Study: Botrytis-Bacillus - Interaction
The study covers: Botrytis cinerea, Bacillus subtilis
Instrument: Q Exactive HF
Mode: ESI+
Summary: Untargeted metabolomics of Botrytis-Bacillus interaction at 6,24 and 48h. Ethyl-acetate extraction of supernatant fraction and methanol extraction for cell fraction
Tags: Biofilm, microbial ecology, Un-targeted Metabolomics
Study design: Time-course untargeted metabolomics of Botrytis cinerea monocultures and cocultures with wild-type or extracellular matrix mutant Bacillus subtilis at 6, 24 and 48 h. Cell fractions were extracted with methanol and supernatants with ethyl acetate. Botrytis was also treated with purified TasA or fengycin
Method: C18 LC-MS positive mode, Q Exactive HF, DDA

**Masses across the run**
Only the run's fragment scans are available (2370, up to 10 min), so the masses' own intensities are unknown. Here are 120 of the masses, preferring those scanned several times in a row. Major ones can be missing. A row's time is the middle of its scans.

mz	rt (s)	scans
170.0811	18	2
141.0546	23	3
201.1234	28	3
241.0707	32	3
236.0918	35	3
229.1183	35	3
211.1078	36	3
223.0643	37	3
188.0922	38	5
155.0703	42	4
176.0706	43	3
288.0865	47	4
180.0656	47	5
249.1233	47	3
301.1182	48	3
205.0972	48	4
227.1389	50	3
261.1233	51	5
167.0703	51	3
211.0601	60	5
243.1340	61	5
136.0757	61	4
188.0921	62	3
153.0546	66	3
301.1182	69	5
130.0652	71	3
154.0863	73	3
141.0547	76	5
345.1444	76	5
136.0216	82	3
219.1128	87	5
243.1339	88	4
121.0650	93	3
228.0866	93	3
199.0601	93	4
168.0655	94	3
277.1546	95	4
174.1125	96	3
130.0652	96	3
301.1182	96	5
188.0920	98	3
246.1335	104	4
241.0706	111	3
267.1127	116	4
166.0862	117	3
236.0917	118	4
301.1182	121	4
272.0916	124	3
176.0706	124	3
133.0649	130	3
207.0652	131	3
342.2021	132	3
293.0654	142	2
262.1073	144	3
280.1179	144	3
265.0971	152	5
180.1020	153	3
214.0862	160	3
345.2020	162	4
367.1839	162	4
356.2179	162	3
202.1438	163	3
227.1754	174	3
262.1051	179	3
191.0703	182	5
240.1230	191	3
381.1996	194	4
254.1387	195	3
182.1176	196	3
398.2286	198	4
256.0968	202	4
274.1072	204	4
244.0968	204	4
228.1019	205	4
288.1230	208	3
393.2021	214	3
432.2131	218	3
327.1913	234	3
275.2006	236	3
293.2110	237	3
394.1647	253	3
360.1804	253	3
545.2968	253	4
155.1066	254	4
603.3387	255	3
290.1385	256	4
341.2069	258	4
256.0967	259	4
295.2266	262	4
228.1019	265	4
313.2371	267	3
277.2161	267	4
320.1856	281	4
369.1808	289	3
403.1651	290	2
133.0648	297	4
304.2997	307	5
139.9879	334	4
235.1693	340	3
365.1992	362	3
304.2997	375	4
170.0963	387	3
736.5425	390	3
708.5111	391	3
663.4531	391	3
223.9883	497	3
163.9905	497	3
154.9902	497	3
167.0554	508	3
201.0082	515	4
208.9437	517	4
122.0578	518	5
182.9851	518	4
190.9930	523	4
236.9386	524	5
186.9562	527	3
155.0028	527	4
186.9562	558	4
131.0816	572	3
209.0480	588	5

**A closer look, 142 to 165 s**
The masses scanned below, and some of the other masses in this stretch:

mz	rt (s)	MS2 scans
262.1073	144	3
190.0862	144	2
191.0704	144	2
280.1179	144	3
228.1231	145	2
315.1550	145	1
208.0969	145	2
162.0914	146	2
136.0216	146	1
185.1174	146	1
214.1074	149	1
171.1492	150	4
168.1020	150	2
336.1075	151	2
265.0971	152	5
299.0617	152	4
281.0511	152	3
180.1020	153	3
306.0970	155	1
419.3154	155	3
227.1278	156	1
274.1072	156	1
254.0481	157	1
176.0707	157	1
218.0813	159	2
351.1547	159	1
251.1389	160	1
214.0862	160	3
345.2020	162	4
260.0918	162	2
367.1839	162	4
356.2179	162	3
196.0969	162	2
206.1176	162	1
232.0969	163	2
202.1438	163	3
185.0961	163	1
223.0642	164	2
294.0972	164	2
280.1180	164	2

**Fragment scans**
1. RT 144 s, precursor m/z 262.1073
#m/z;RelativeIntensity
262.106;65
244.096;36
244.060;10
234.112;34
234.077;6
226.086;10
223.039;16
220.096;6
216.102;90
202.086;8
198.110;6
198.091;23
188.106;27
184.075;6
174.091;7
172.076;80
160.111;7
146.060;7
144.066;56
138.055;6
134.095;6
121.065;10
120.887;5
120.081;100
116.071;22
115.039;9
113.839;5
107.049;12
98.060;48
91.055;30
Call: Losses from the precursor: H2O to 244.096, CO to 234.112, CH2O2 to 216.102, C2H2O3 to 188.106. Small ions: 144.066 C6H10NO3+, 138.055 C7H8NO2+, 121.065 C8H9O+, 120.081 C8H10N+, 116.071 C5H10NO2+, 115.039 C5H7O3+, 98.060 C5H8NO+, 91.055 C7H7+. Often a marker: 120.081 (phenylalanine immonium), 91.055 (benzyl or tropylium); isomers are possible. No formula scored well. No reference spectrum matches.

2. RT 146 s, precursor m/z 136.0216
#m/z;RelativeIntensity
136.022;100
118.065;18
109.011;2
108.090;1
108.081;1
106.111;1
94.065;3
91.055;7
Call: Ion formula probably C7H6NS+.

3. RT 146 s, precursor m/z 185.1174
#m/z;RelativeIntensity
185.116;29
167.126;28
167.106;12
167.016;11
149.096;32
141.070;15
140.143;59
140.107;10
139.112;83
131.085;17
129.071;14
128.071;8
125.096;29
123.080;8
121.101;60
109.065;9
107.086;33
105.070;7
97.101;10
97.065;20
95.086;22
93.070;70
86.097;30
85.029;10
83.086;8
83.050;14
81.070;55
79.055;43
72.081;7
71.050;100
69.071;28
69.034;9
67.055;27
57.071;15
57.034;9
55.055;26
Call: Losses from the precursor: 2 H2O to 149.096, CH2O2 to 139.112, C2H4O2 to 125.096, CH2O2 + H2O to 121.101. Small ions: 140.107 C8H14NO+, 139.112 C9H15O+, 128.071 C6H10NO2+, 125.096 C8H13O+, 121.101 C9H13+, 109.065 C7H9O+, 107.086 C8H11+, 97.101 C7H13+, 97.065 C6H9O+, 95.086 C7H11+, 93.070 C7H9+, 85.029 C4H5O2+, 83.086 C6H11+, 83.050 C5H7O+, 81.070 C6H9+, 79.055 C6H7+, 71.050 C4H7O+, 69.034 C4H5O+, 57.034 C3H5O+. No formula scored well. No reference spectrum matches.

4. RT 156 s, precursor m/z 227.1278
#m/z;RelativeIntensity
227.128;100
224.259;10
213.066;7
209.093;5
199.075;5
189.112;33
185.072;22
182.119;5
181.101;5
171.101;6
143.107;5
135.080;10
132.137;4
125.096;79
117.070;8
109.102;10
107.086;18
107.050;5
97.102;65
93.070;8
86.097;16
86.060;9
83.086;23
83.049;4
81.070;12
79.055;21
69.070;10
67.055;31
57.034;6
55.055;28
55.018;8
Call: Losses from the precursor: C6H10O4 to 81.070. Small ions: 143.107 C8H15O2+, 125.096 C8H13O+, 109.102 C8H13+, 107.086 C8H11+, 97.102 C7H13+, 93.070 C7H9+, 86.097 C5H12N+, 83.086 C6H11+, 83.049 C5H7O+, 81.070 C6H9+, 79.055 C6H7+, 69.070 C5H9+, 57.034 C3H5O+. Often a marker: 86.097 (leucine or isoleucine immonium); isomers are possible. No formula scored well. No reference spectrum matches.

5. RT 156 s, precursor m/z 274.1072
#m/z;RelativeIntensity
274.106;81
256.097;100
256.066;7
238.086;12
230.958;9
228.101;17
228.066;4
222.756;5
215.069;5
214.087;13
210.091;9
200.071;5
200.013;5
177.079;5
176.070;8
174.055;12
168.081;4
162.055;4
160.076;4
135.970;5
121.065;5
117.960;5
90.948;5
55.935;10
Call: Losses from the precursor: H2O to 256.097, 2 H2O to 238.086, C2H4O2 to 214.087. Formula candidates: C15H16NO4+ 0.92. If right, neutral C15H15NO4, [M+H]+. Assuming C15H16NO4+: assigned product ions: 256.097 C15H14NO3+, 238.086 C15H12NO2+, 228.066 C13H10NO3+, 214.087 C13H12NO2+, 210.091 C14H12NO+, 200.071 C12H10NO2+, 176.070 C10H10NO2+, 174.055 C10H8NO2+, 162.055 C9H8NO2+, 121.065 C8H9O+. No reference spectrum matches.

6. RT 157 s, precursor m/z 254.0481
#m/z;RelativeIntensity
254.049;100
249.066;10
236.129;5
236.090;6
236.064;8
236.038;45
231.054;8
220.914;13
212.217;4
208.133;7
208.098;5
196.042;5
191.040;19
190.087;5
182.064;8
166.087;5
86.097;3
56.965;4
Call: Losses from the precursor: H2O to 236.038. Small ions: 166.087 C9H12NO2+. No formula scored well. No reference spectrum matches.

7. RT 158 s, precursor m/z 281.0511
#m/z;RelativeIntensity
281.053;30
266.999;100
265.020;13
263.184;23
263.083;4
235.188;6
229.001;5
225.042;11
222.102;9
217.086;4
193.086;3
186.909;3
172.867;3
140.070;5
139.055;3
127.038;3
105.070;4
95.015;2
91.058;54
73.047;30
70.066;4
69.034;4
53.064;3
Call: Likely siloxane background ion. Confidence 0.95.

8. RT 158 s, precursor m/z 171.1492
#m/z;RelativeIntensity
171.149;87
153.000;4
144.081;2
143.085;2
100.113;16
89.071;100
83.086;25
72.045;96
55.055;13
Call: Likely formula C9H18N2O ([M+H]+, ion C9H19N2O+). Confidence 0.89.
Ranked candidates for C9H18N2O [M+H]+: 28% 3-Cyclohexyl-1,1-dimethylurea, CN(C)C(=O)NC1CCCCC1 | 72% something else
Peaks: m/z 171.149 precursor | m/z 100.113 C6H14N+ | m/z 89.071 C3H9N2O+ | m/z 83.086 C6H11+ | m/z 72.045 C3H6NO+ | m/z 55.055 C4H7+

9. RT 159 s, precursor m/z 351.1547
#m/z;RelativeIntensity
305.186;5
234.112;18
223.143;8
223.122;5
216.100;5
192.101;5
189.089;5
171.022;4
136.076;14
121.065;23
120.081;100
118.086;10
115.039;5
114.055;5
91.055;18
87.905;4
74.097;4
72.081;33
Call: Ion formula probably C17H23N2O6+. This ion alone may not settle the call. Confidence 0.82.
Peaks: m/z 136.076 C8H10NO+ | m/z 121.065 C8H9O+ | m/z 120.081 C8H10N+ | m/z 118.086 C5H12NO2+ | m/z 115.039 C5H7O3+ | m/z 114.055 C5H8NO2+ | m/z 91.055 C7H7+ | m/z 74.097 C4H12N+ | m/z 72.081 C4H10N+

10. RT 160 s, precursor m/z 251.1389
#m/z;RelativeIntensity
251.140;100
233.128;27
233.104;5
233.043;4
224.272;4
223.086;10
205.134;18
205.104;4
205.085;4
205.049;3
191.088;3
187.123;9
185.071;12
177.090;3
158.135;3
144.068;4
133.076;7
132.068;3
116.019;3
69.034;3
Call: Likely formula C13H18N2O3 ([M+H]+, ion C13H19N2O3+). Confidence 0.74.
Peaks: m/z 251.140 precursor | m/z 233.128 C13H17N2O2+ | m/z 205.134 C12H17N2O+ | m/z 187.123 C12H15N2+ | m/z 185.071 C11H9N2O+ | m/z 144.068 C9H8N2+• | m/z 133.076 C8H9N2+ | m/z 132.068 C8H8N2+• | m/z 69.034 C4H5O+

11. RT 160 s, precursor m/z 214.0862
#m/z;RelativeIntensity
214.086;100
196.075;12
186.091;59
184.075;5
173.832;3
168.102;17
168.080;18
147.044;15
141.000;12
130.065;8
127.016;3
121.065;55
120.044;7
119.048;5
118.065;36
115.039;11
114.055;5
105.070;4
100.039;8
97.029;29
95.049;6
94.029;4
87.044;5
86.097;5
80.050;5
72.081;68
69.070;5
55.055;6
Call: The ion is C13H12NO2+. Possibly formed in the source. Confidence 1.00.
Peaks: m/z 214.086 precursor | m/z 186.091 C12H12NO+ | m/z 168.080 C12H10N+ | m/z 147.044 C9H7O2+ | m/z 130.065 C9H8N+ | m/z 121.065 C8H9O+ | m/z 120.044 C7H6NO+ | m/z 119.048 C8H7O+ | m/z 118.065 C8H8N+ | m/z 114.055 C5H8NO2+ | m/z 105.070 C8H9+ | m/z 100.039 C4H6NO2+ | m/z 97.029 C5H5O2+ | m/z 95.049 C6H7O+ | m/z 94.029 C5H4NO+ | m/z 87.044 C4H7O2+ | m/z 80.050 C5H6N+ | m/z 55.055 C4H7+

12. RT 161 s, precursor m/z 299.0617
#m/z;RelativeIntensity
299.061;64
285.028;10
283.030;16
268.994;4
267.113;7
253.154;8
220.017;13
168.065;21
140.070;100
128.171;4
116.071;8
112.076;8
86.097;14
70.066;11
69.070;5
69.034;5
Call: Ion formula probably C12H16N2O3PS+. A better scan would help confirm this.

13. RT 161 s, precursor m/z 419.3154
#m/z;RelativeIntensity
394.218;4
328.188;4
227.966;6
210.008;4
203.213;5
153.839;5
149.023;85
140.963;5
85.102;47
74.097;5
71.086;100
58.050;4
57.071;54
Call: Likely formula C26H42O4 ([M+H]+, ion C26H43O4+). Confidence 0.97. Class: Benzene and substituted derivatives.
Peaks: m/z 149.023 C8H5O3+ | m/z 85.102 C6H13+ | m/z 71.086 C5H11+ | m/z 57.071 C4H9+

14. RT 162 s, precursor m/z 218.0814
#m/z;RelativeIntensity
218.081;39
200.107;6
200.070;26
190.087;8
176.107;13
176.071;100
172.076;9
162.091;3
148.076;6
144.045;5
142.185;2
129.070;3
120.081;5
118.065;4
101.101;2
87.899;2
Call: Likely formula C12H11NO3 ([M+H]+, ion C12H12NO3+). Confidence 0.71.
Peaks: m/z 218.081 precursor | m/z 190.087 C11H12NO2+ | m/z 176.071 C10H10NO2+ | m/z 172.076 C11H10NO+ | m/z 148.076 C9H10NO+ | m/z 144.045 C9H6NO+ | m/z 120.081 C8H10N+ | m/z 118.065 C8H8N+

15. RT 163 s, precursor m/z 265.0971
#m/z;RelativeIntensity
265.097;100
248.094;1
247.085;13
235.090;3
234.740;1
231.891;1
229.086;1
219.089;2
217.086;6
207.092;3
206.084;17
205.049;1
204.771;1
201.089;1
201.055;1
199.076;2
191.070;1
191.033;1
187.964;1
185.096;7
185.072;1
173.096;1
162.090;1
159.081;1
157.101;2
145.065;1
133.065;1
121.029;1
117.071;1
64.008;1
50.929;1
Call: Likely formula C16H12N2O2 ([M+H]+, ion C16H13N2O2+).

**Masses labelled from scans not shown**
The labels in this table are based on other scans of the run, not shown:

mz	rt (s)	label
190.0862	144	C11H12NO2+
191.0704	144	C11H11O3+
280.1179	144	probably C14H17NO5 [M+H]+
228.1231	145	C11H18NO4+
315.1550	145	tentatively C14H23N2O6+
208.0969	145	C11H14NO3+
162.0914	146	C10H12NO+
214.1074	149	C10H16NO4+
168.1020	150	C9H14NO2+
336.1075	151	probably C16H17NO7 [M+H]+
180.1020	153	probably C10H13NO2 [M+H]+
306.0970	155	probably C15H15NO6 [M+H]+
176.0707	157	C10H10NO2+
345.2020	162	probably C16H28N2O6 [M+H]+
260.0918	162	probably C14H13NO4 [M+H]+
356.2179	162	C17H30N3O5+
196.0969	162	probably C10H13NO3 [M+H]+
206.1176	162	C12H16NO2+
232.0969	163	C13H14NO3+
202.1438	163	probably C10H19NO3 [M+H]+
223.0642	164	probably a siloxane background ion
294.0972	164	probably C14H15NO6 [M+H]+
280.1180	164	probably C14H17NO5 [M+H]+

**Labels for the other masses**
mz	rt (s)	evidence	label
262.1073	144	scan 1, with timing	probably [M+H-H2O]+ of the molecule that gives 280.1179 (C14H17NO5)
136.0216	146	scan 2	tentatively C7H6NS+
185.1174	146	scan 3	unknown
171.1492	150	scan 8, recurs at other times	probably C9H18N2O [M+H]+ (perhaps background, or a peak's tail)
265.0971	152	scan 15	probably C16H12N2O2 [M+H]+
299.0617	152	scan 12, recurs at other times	tentatively C12H16N2O3PS+ (perhaps background, or a peak's tail)
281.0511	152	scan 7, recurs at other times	probably a siloxane background ion (perhaps background, or a peak's tail)
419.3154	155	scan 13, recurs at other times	probably C26H42O4 [M+H]+ (perhaps background, or a peak's tail)
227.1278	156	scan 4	unknown
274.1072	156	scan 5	unknown
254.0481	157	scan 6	unknown
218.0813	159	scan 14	probably C12H11NO3 [M+H]+
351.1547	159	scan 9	tentatively C17H23N2O6+
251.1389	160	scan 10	probably C13H18N2O3 [M+H]+
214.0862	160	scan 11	C13H12NO2+
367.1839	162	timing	probably [M+Na]+ of the molecule that gives 345.2020 (C16H28N2O6)
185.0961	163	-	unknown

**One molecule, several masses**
- At 144 s, 2 masses probably come from one molecule, C14H17NO5: 280.1179 [M+H]+ and 262.1073 [M+H-H2O]+.
- At 162 s, 2 masses probably come from one molecule, C16H28N2O6: 345.2020 [M+H]+ and 367.1839 [M+Na]+.